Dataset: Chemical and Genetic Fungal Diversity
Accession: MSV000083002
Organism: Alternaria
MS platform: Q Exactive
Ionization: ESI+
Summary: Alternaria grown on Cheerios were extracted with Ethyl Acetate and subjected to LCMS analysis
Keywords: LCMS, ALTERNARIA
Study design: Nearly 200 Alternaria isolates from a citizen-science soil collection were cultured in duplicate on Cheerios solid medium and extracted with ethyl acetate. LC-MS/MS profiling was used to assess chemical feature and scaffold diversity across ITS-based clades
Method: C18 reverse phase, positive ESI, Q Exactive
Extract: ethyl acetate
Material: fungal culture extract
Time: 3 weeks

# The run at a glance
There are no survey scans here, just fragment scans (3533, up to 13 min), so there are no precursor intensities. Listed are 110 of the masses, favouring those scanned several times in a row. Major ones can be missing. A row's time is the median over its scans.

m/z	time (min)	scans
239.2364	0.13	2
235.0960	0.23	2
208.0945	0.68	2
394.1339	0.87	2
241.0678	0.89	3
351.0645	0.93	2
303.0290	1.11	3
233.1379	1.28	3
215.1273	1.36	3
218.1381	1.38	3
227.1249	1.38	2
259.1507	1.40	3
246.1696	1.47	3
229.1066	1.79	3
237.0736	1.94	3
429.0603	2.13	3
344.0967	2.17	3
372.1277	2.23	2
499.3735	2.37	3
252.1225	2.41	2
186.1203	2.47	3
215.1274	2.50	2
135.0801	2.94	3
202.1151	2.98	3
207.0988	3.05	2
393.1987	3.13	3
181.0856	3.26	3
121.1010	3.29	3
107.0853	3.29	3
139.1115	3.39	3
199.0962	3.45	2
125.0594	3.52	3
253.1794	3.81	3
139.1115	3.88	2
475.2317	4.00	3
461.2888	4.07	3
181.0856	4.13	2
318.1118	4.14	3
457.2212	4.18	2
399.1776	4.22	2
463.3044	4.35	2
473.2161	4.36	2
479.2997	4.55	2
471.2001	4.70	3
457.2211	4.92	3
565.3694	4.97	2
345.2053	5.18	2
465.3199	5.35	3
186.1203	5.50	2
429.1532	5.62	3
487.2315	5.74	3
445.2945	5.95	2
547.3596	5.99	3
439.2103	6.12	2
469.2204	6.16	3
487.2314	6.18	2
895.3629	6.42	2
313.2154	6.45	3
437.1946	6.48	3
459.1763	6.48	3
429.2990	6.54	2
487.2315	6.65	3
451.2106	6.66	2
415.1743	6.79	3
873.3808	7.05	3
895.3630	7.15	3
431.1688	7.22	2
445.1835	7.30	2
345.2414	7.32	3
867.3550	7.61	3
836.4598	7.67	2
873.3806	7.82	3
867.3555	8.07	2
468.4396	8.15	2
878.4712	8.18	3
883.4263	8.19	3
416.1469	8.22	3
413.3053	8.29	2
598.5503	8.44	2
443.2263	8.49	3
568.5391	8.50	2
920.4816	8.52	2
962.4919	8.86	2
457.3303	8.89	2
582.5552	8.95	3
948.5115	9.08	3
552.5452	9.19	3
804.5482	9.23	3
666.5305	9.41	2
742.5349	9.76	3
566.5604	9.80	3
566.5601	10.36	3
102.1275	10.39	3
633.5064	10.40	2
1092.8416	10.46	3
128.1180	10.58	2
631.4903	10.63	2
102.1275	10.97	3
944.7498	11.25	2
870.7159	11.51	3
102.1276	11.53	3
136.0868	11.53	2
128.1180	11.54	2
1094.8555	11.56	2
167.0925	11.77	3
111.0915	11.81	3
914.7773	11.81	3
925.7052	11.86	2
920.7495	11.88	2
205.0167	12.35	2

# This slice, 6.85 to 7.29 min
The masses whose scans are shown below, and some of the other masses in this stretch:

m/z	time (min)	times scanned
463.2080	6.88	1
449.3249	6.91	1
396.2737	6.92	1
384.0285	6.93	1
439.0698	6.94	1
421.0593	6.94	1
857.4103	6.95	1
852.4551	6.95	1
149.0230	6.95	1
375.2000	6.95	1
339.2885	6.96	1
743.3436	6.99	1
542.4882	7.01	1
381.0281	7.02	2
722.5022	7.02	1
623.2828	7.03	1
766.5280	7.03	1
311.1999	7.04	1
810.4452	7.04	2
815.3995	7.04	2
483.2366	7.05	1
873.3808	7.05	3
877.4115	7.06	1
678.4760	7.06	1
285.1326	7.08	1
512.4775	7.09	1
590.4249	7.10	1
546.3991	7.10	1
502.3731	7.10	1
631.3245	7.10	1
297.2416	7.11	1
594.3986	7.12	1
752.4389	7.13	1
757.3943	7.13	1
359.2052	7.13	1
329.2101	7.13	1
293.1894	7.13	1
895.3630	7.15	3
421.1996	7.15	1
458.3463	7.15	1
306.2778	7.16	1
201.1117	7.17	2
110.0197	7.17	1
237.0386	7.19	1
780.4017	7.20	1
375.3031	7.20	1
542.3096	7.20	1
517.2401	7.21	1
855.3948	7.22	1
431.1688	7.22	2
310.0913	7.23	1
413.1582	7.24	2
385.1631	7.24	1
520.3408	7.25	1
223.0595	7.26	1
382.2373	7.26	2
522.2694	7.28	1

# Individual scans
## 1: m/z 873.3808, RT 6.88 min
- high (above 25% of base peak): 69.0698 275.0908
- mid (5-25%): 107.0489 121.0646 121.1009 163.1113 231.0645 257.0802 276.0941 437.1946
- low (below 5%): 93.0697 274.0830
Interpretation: Fragments with one fitting formula: 163.1113 C11H15O+, 121.0646 C8H9O+, 107.0489 C7H7O+, 69.0698 C5H9+. No formula scored well. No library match.

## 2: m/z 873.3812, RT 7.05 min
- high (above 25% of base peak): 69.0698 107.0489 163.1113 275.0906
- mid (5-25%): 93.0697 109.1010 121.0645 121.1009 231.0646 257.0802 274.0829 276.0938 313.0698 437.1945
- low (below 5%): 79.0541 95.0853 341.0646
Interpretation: Fragments with one fitting formula: 163.1113 C11H15O+, 121.0645 C8H9O+, 109.1010 C8H13+, 107.0489 C7H7O+, 93.0697 C7H9+, 69.0698 C5H9+. No formula scored well. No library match.

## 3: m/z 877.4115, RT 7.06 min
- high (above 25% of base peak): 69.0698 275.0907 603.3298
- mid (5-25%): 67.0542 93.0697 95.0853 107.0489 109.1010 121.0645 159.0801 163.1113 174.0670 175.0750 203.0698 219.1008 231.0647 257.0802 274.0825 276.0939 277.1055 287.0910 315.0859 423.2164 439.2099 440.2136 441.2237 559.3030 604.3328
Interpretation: Fragments with one fitting formula: 163.1113 C11H15O+, 121.0645 C8H9O+, 109.1010 C8H13+, 107.0489 C7H7O+, 95.0853 C7H11+, 93.0697 C7H9+, 69.0698 C5H9+, 67.0542 C5H7+. No formula scored well. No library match.

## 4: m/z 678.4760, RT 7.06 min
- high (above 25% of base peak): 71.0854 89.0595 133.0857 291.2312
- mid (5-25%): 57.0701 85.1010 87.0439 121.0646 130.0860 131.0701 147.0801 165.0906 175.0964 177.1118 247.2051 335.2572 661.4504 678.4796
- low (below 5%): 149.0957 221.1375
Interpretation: Composition C35H68NO11+; not identified further. Likely class: Phenol ethers.
Fragment ions: m/z 57.0701 C4H9+; m/z 71.0854 C5H11+; m/z 85.1010 C6H13+; m/z 87.0439 C4H7O2+; m/z 89.0595 C4H9O2+; m/z 121.0646 C8H9O+; m/z 131.0701 C6H11O3+; m/z 133.0857 C6H13O3+; m/z 147.0801 C10H11O+; m/z 149.0957 C10H13O+; m/z 165.0906 C10H13O2+; m/z 175.0964 C8H15O4+; m/z 177.1118 C8H17O4+; m/z 221.1375 C10H21O5+; m/z 247.2051 C17H27O+; m/z 291.2312 C19H31O2+; m/z 335.2572 C21H35O3+; m/z 661.4504 C35H65O11+ (loss of NH3); m/z 678.4796 C35H68NO11+ (precursor)

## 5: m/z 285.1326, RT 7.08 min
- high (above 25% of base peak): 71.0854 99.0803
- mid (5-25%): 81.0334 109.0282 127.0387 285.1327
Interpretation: Ion formula probably C14H21O6+.
Fragment ions: m/z 71.0854 C5H11+; m/z 81.0334 C5H5O+; m/z 99.0803 C6H11O+; m/z 109.0282 C6H5O2+; m/z 127.0387 C6H7O3+; m/z 285.1327 C14H21O6+ (precursor)
Chance of each structure for C14H20O6 [M+H]+: CC(=O)OC1COC2C1OC1OC3(CCCCC3)OC12, p=0.13; none of these, p=0.87

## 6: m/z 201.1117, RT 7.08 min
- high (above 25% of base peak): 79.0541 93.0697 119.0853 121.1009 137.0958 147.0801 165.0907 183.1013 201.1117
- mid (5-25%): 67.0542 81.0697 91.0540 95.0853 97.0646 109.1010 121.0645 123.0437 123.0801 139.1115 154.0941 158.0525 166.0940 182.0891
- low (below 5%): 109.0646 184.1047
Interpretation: Ion C10H17O4+, likely [M+H]+ of C10H16O4; structure open.
Fragment ions: m/z 67.0542 C5H7+; m/z 79.0541 C6H7+; m/z 81.0697 C6H9+; m/z 91.0540 C7H7+; m/z 93.0697 C7H9+; m/z 95.0853 C7H11+; m/z 97.0646 C6H9O+; m/z 109.0646 C7H9O+ (loss of C3H8O3); m/z 109.1010 C8H13+ (loss of C2H4O4); m/z 119.0853 C9H11+; m/z 121.0645 C8H9O+; m/z 123.0437 C7H7O2+; m/z 123.0801 C8H11O+ (loss of C2H6O3); m/z 137.0958 C9H13O+ (loss of CH2O2 + H2O); m/z 139.1115 C9H15O+ (loss of CH2O3); m/z 147.0801 C10H11O+ (loss of 3 H2O); m/z 165.0907 C10H13O2+ (loss of 2 H2O); m/z 183.1013 C10H15O3+ (loss of H2O); m/z 201.1117 C10H17O4+ (precursor)

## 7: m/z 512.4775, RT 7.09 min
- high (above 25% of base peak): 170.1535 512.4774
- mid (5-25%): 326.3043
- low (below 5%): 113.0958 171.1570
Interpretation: Ion formula probably C30H62N3O3+.
Fragment ions: m/z 113.0958 C7H13O+; m/z 170.1535 C10H20NO+; m/z 326.3043 C20H40NO2+; m/z 512.4774 C30H62N3O3+ (precursor)

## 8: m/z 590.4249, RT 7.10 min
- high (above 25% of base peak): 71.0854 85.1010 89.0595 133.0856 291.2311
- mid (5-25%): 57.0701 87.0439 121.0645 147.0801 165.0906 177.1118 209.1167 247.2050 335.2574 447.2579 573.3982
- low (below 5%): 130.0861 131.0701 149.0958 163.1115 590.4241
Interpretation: [M+NH4]+ of C31H56O9; a weak lead is CCCCCCCCCc1ccc(OCCOCCOCCOCCOCCOCCOCCOCCO)cc1 or something close to it. Likely class: Phenol ethers.
Fragment ions: m/z 57.0701 C4H9+; m/z 71.0854 C5H11+; m/z 85.1010 C6H13+; m/z 87.0439 C4H7O2+; m/z 121.0645 C8H9O+; m/z 131.0701 C6H11O3+; m/z 147.0801 C10H11O+; m/z 149.0958 C10H13O+; m/z 163.1115 C11H15O+; m/z 165.0906 C10H13O2+; m/z 209.1167 C12H17O3+; m/z 247.2050 C17H27O+; m/z 291.2311 C19H31O2+; m/z 447.2579 C22H39O9+; m/z 573.3982 C31H57O9+ (loss of NH3); m/z 590.4241 C31H60NO9+ (precursor)
Chance of each structure for C31H56O9 [M+NH4]+: CCCCCCCCCc1ccc(OCCOCCOCCOCCOCCOCCOCCOCCO)cc1, p=0.30; CCCCCCC(C)(C)c1ccc(OCCOCCOCCOCCOCCOCCOCCOCCO)cc1, p=0.20; none of these, p=0.50

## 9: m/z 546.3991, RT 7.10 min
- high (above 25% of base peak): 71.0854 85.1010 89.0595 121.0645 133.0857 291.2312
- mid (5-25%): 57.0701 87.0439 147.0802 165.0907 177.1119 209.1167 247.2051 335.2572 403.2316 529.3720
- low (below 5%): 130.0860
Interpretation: [M+NH4]+ of C29H52O8; a weak lead is CCCCCCCCCc1ccc(OCCOCCOCCOCCOCCOCCOCCO)cc1 or something close to it. Likely class: Benzene and substituted derivatives.
Fragment ions: m/z 57.0701 C4H9+; m/z 71.0854 C5H11+; m/z 85.1010 C6H13+; m/z 87.0439 C4H7O2+; m/z 121.0645 C8H9O+; m/z 147.0802 C10H11O+; m/z 165.0907 C10H13O2+; m/z 209.1167 C12H17O3+; m/z 247.2051 C17H27O+; m/z 291.2312 C19H31O2+; m/z 403.2316 C20H35O8+; m/z 529.3720 C29H53O8+ (loss of NH3)
Chance of each structure for C29H52O8 [M+NH4]+: CCCCCCCCCc1ccc(OCCOCCOCCOCCOCCOCCOCCO)cc1, p=0.22; CCCCCCC(C)(C)c1ccc(OCCOCCOCCOCCOCCOCCOCCO)cc1, p=0.18; none of these, p=0.60

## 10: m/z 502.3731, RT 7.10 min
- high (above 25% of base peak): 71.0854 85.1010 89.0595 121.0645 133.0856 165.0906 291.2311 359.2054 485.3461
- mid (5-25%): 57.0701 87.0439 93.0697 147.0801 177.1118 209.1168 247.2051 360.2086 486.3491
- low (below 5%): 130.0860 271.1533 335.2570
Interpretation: Ion C27H52NO7+, likely [M+NH4]+ of C27H48O7; structure open. Likely class: Benzene and substituted derivatives.
Fragment ions: m/z 57.0701 C4H9+; m/z 71.0854 C5H11+; m/z 85.1010 C6H13+; m/z 87.0439 C4H7O2+; m/z 93.0697 C7H9+; m/z 121.0645 C8H9O+; m/z 147.0801 C10H11O+; m/z 165.0906 C10H13O2+; m/z 209.1168 C12H17O3+; m/z 247.2051 C17H27O+; m/z 271.1533 C14H23O5+; m/z 359.2054 C18H31O7+; m/z 485.3461 C27H49O7+ (loss of NH3)
Chance of each structure for C27H48O7 [M+NH4]+: CCCCCCC(C)(C)c1ccc(OCCOCCOCCOCCOCCOCCO)cc1, p=0.21; CCCCCCCCCc1ccc(OCCOCCOCCOCCOCCOCCO)cc1, p=0.14; none of these, p=0.65

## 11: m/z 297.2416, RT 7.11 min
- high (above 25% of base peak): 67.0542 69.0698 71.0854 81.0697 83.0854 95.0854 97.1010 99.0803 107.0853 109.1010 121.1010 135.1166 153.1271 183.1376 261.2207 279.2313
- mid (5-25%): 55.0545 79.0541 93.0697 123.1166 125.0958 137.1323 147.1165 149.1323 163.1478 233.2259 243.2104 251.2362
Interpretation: Probably FA 18:2;O, C18H32O3, as [M+H]+.
Fragment ions: m/z 55.0545 C4H7+; m/z 67.0542 C5H7+; m/z 69.0698 C5H9+; m/z 71.0854 C5H11+; m/z 79.0541 C6H7+; m/z 81.0697 C6H9+; m/z 83.0854 C6H11+; m/z 93.0697 C7H9+; m/z 95.0854 C7H11+; m/z 97.1010 C7H13+; m/z 99.0803 C6H11O+; m/z 107.0853 C8H11+; m/z 109.1010 C8H13+; m/z 123.1166 C9H15+; m/z 125.0958 C8H13O+; m/z 135.1166 C10H15+; m/z 137.1323 C10H17+; m/z 147.1165 C11H15+; m/z 149.1323 C11H17+; m/z 153.1271 C10H17O+; m/z 163.1478 C12H19+; m/z 183.1376 C11H19O2+; m/z 233.2259 C17H29+ (loss of CH2O2 + H2O); m/z 243.2104 C18H27+ (loss of 3 H2O); m/z 251.2362 C17H31O+ (loss of CH2O2); m/z 261.2207 C18H29O+ (loss of 2 H2O); m/z 279.2313 C18H31O2+ (loss of H2O)

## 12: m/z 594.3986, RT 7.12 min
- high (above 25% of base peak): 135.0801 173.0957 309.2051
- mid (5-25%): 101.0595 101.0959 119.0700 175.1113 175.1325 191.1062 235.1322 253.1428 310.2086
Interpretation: Ion C33H56NO8+, likely [M+NH4]+ of C33H52O8; structure open. Likely class: Benzene and substituted derivatives.
Fragment ions: m/z 101.0595 C5H9O2+; m/z 101.0959 C6H13O+; m/z 119.0700 C5H11O3+; m/z 135.0801 C9H11O+; m/z 173.0957 C12H13O+; m/z 175.1113 C12H15O+; m/z 175.1325 C9H19O3+; m/z 191.1062 C12H15O2+; m/z 235.1322 C14H19O3+; m/z 253.1428 C14H21O4+; m/z 309.2051 C18H29O4+
Chance of each structure for C33H52O8 [M+NH4]+: CCCCOCCOCC(O)COc1ccc(C(C)(C)c2ccc(OCC(O)COCCOCCCC)cc2)cc1 (in silico), p=0.21; none of these, p=0.79

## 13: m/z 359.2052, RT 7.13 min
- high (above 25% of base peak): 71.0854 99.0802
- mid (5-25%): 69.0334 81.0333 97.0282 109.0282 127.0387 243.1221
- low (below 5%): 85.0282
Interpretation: Composition C18H31O7+; not identified further.
Fragment ions: m/z 69.0334 C4H5O+; m/z 71.0854 C5H11+; m/z 81.0333 C5H5O+; m/z 85.0282 C4H5O2+; m/z 97.0282 C5H5O2+; m/z 99.0802 C6H11O+; m/z 109.0282 C6H5O2+; m/z 127.0387 C6H7O3+; m/z 243.1221 C12H19O5+

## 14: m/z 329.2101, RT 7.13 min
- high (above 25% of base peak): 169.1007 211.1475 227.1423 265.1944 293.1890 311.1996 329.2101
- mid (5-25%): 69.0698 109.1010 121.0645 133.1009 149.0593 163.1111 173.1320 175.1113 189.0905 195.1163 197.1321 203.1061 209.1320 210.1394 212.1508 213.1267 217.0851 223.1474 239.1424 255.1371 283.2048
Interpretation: Composition C21H29O3+; not identified further.
Fragment ions: m/z 69.0698 C5H9+; m/z 109.1010 C8H13+; m/z 121.0645 C8H9O+; m/z 133.1009 C10H13+; m/z 149.0593 C9H9O2+; m/z 163.1111 C11H15O+; m/z 169.1007 C13H13+; m/z 173.1320 C13H17+; m/z 175.1113 C12H15O+; m/z 189.0905 C12H13O2+; m/z 195.1163 C15H15+; m/z 197.1321 C15H17+; m/z 203.1061 C13H15O2+; m/z 209.1320 C16H17+; m/z 211.1475 C16H19+; m/z 213.1267 C15H17O+; m/z 217.0851 C13H13O3+; m/z 223.1474 C17H19+; m/z 227.1423 C16H19O+; m/z 239.1424 C17H19O+ (loss of C4H10O2); m/z 255.1371 C17H19O2+ (loss of C4H10O); m/z 265.1944 C20H25+ (loss of CH2O2 + H2O); m/z 283.2048 C20H27O+ (loss of CH2O2); m/z 293.1890 C21H25O+ (loss of 2 H2O); m/z 311.1996 C21H27O2+ (loss of H2O); m/z 329.2101 C21H29O3+ (precursor)

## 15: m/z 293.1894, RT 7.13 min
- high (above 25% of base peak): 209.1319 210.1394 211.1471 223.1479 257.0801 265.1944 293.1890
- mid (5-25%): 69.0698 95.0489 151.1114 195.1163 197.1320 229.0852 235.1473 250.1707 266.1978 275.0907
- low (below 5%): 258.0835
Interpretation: Ion formula probably C21H25O+.
Fragment ions: m/z 69.0698 C5H9+; m/z 95.0489 C6H7O+; m/z 151.1114 C10H15O+; m/z 195.1163 C15H15+ (loss of C6H10O); m/z 197.1320 C15H17+ (loss of C6H8O); m/z 209.1319 C16H17+ (loss of C5H8O); m/z 210.1394 C16H18+•; m/z 211.1471 C16H19+ (loss of C5H6O); m/z 223.1479 C17H19+ (loss of C4H6O); m/z 235.1473 C18H19+ (loss of C3H6O); m/z 250.1707 C19H22+•; m/z 265.1944 C20H25+ (loss of CO); m/z 293.1890 C21H25O+ (precursor)

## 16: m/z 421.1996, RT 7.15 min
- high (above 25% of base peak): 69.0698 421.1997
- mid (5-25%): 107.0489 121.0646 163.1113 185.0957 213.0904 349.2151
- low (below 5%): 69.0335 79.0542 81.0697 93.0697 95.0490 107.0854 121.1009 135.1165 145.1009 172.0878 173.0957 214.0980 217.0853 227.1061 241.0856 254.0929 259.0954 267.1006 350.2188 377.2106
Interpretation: Ion C26H29O5+, likely [M+H]+ of C26H28O5; structure open.
Fragment ions: m/z 69.0335 C4H5O+; m/z 69.0698 C5H9+; m/z 79.0542 C6H7+; m/z 81.0697 C6H9+; m/z 93.0697 C7H9+; m/z 95.0490 C6H7O+; m/z 107.0489 C7H7O+; m/z 107.0854 C8H11+; m/z 121.0646 C8H9O+; m/z 135.1165 C10H15+; m/z 145.1009 C11H13+; m/z 163.1113 C11H15O+; m/z 172.0878 C12H12O+•; m/z 173.0957 C12H13O+; m/z 185.0957 C13H13O+; m/z 213.0904 C14H13O2+; m/z 217.0853 C13H13O3+; m/z 227.1061 C15H15O2+; m/z 241.0856 C15H13O3+; m/z 259.0954 C15H15O4+; m/z 267.1006 C17H15O3+; m/z 349.2151 C24H29O2+ (loss of C2O3); m/z 377.2106 C25H29O3+ (loss of CO2); m/z 421.1997 C26H29O5+ (precursor)

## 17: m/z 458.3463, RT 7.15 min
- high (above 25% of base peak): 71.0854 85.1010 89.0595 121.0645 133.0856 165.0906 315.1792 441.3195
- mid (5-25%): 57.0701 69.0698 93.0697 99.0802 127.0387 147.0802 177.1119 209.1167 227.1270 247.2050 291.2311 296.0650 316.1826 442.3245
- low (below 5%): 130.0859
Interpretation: Ion C25H48NO6+, likely [M+NH4]+ of C25H44O6; structure open. Likely class: Benzene and substituted derivatives.
Fragment ions: m/z 57.0701 C4H9+; m/z 69.0698 C5H9+; m/z 71.0854 C5H11+; m/z 85.1010 C6H13+; m/z 93.0697 C7H9+; m/z 99.0802 C6H11O+; m/z 121.0645 C8H9O+; m/z 127.0387 C6H7O3+; m/z 147.0802 C10H11O+; m/z 165.0906 C10H13O2+; m/z 209.1167 C12H17O3+; m/z 227.1270 C12H19O4+; m/z 247.2050 C17H27O+; m/z 315.1792 C16H27O6+; m/z 441.3195 C25H45O6+ (loss of NH3)
Chance of each structure for C25H44O6 [M+NH4]+: CCCCCCC(C)(C)c1ccc(OCCOCCOCCOCCOCCO)cc1, p=0.28; CCCCCCCCCc1ccc(OCCOCCOCCOCCOCCO)cc1, p=0.14; none of these, p=0.58

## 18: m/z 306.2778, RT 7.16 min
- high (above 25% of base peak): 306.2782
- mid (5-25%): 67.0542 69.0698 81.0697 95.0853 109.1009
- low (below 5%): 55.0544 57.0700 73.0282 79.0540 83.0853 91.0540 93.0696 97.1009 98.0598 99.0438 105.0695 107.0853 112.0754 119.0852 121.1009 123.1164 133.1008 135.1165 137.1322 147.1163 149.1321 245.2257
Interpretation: Ion formula probably C20H36NO+.
Fragment ions: m/z 55.0544 C4H7+; m/z 57.0700 C4H9+; m/z 67.0542 C5H7+; m/z 69.0698 C5H9+; m/z 79.0540 C6H7+; m/z 81.0697 C6H9+; m/z 83.0853 C6H11+; m/z 91.0540 C7H7+; m/z 93.0696 C7H9+; m/z 95.0853 C7H11+; m/z 97.1009 C7H13+; m/z 98.0598 C5H8NO+; m/z 105.0695 C8H9+; m/z 107.0853 C8H11+; m/z 109.1009 C8H13+; m/z 112.0754 C6H10NO+; m/z 119.0852 C9H11+; m/z 123.1164 C9H15+; m/z 133.1008 C10H13+; m/z 135.1165 C10H15+; m/z 137.1322 C10H17+; m/z 147.1163 C11H15+; m/z 149.1321 C11H17+; m/z 245.2257 C18H29+ (loss of C2H7NO); m/z 306.2782 C20H36NO+ (precursor)

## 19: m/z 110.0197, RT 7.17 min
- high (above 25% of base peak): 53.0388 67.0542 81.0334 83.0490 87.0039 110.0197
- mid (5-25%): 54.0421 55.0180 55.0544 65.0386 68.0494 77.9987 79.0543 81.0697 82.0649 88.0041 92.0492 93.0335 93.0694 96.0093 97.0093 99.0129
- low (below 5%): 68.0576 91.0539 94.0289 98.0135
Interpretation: Likely inorganic or metal-containing ion. This scan alone may not settle the call.

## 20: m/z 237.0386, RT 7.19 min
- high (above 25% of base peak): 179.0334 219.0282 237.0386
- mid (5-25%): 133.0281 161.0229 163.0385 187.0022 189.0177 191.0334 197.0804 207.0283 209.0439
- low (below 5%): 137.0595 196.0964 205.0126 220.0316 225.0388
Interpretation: Composition C11H9O6+; not identified further.
Fragment ions: m/z 133.0281 C8H5O2+; m/z 137.0595 C8H9O2+ (loss of C3O4); m/z 161.0229 C9H5O3+ (loss of C2H4O3); m/z 163.0385 C9H7O3+ (loss of C2H2O3); m/z 179.0334 C9H7O4+ (loss of C2H2O2); m/z 191.0334 C10H7O4+ (loss of CH2O2); m/z 207.0283 C10H7O5+ (loss of CH2O); m/z 209.0439 C10H9O5+ (loss of CO); m/z 219.0282 C11H7O5+ (loss of H2O); m/z 237.0386 C11H9O6+ (precursor)

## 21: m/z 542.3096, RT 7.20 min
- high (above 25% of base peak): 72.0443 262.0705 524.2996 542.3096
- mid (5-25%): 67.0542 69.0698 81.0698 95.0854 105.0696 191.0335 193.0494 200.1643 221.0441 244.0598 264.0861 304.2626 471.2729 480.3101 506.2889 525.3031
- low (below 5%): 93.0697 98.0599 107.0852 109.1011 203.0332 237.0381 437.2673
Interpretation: Ion formula probably C31H44NO7+.
Fragment ions: m/z 67.0542 C5H7+; m/z 69.0698 C5H9+; m/z 72.0443 C3H6NO+; m/z 81.0698 C6H9+; m/z 93.0697 C7H9+; m/z 95.0854 C7H11+; m/z 98.0599 C5H8NO+; m/z 105.0696 C8H9+; m/z 107.0852 C8H11+; m/z 109.1011 C8H13+; m/z 191.0335 C10H7O4+; m/z 193.0494 C10H9O4+; m/z 200.1643 C11H22NO2+; m/z 203.0332 C11H7O4+; m/z 221.0441 C11H9O5+; m/z 237.0381 C11H9O6+; m/z 244.0598 C13H10NO4+; m/z 262.0705 C13H12NO5+; m/z 264.0861 C13H14NO5+; m/z 304.2626 C20H34NO+; m/z 437.2673 C28H37O4+; m/z 471.2729 C28H39O6+ (loss of C3H5NO); m/z 480.3101 C30H42NO4+ (loss of CH2O3); m/z 506.2889 C31H40NO5+ (loss of 2 H2O); m/z 524.2996 C31H42NO6+ (loss of H2O); m/z 542.3096 C31H44NO7+ (precursor)

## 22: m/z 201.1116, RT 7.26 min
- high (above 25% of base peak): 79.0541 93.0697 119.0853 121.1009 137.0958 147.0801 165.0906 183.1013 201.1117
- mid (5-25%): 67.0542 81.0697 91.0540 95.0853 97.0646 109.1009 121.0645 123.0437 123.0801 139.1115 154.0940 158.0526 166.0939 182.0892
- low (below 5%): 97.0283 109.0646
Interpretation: Ion C10H17O4+, likely [M+H]+ of C10H16O4; structure open.
Fragment ions: m/z 67.0542 C5H7+; m/z 79.0541 C6H7+; m/z 81.0697 C6H9+; m/z 91.0540 C7H7+; m/z 93.0697 C7H9+; m/z 95.0853 C7H11+; m/z 97.0283 C5H5O2+; m/z 97.0646 C6H9O+; m/z 109.0646 C7H9O+ (loss of C3H8O3); m/z 109.1009 C8H13+ (loss of C2H4O4); m/z 119.0853 C9H11+; m/z 121.0645 C8H9O+; m/z 123.0437 C7H7O2+; m/z 123.0801 C8H11O+ (loss of C2H6O3); m/z 137.0958 C9H13O+ (loss of CH2O2 + H2O); m/z 139.1115 C9H15O+ (loss of CH2O3); m/z 147.0801 C10H11O+ (loss of 3 H2O); m/z 165.0906 C10H13O2+ (loss of 2 H2O); m/z 183.1013 C10H15O3+ (loss of H2O); m/z 201.1117 C10H17O4+ (precursor)

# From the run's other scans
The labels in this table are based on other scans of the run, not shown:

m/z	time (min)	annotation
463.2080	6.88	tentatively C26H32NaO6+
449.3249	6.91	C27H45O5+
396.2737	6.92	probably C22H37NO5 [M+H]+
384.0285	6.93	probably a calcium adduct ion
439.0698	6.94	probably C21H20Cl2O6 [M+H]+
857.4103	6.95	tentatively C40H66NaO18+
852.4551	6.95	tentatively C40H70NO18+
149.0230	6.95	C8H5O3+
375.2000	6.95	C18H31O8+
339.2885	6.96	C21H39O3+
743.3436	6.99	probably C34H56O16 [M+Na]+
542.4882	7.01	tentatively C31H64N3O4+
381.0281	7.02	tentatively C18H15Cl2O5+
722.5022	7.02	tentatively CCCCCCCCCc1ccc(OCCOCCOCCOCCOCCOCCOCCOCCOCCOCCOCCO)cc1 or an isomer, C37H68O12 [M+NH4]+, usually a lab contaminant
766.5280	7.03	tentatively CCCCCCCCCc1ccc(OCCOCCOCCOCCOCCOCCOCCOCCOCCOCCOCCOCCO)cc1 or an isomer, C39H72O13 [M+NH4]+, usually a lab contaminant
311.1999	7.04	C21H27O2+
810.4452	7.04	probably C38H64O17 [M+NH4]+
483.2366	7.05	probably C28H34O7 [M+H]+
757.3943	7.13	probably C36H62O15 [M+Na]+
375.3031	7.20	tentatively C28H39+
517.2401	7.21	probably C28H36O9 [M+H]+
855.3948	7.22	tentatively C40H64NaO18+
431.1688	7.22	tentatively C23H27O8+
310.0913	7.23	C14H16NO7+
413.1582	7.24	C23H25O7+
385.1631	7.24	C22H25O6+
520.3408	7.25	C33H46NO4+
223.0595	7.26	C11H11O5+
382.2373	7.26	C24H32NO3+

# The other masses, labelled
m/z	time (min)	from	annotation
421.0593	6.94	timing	probably [M+H-H2O]+ of the molecule that gives 439.0698 (C21H20Cl2O6)
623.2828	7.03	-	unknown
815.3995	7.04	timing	probably [M+Na]+ of the molecule that gives 810.4452 (C38H64O17)
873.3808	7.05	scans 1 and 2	unknown
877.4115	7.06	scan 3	unknown
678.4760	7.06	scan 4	C35H68NO11+
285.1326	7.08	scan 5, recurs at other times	tentatively C14H21O6+ (perhaps background, or a peak's tail)
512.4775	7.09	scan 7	tentatively C30H62N3O3+
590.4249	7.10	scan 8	tentatively CCCCCCCCCc1ccc(OCCOCCOCCOCCOCCOCCOCCOCCO)cc1 or an isomer, C31H56O9 [M+NH4]+, usually a lab contaminant
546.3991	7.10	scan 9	tentatively CCCCCCCCCc1ccc(OCCOCCOCCOCCOCCOCCOCCO)cc1 or an isomer, C29H52O8 [M+NH4]+, usually a lab contaminant
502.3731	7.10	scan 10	probably C27H48O7 [M+NH4]+
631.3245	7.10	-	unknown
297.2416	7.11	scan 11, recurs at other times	likely FA 18:2;O, C18H32O3 [M+H]+ (perhaps background, or a peak's tail)
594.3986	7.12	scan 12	probably C33H52O8 [M+NH4]+
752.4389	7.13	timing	probably [M+NH4]+ of the molecule that gives 757.3943 (C36H62O15)
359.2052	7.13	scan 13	C18H31O7+
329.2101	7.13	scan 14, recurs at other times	C21H29O3+ (perhaps background, or a peak's tail)
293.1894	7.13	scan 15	tentatively C21H25O+
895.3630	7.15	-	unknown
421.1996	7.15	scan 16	probably C26H28O5 [M+H]+
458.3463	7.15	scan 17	probably C25H44O6 [M+NH4]+
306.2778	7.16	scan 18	tentatively C20H36NO+
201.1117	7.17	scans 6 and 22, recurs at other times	probably C10H16O4 [M+H]+ (perhaps background, or a peak's tail)
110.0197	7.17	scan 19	probably an inorganic or metal-containing ion
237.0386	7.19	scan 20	C11H9O6+
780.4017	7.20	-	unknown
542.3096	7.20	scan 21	tentatively C31H44NO7+
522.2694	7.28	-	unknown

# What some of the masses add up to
- At 6.94 min, 2 masses probably come from one molecule, C21H20Cl2O6: 439.0698 [M+H]+ and 421.0593 [M+H-H2O]+.
- At 7.04 min, 2 masses probably come from one molecule, C38H64O17: 810.4452 [M+NH4]+ and 815.3995 [M+Na]+.
- At 7.13 min, 2 masses probably come from one molecule, C36H62O15: 757.3943 [M+Na]+ and 752.4389 [M+NH4]+.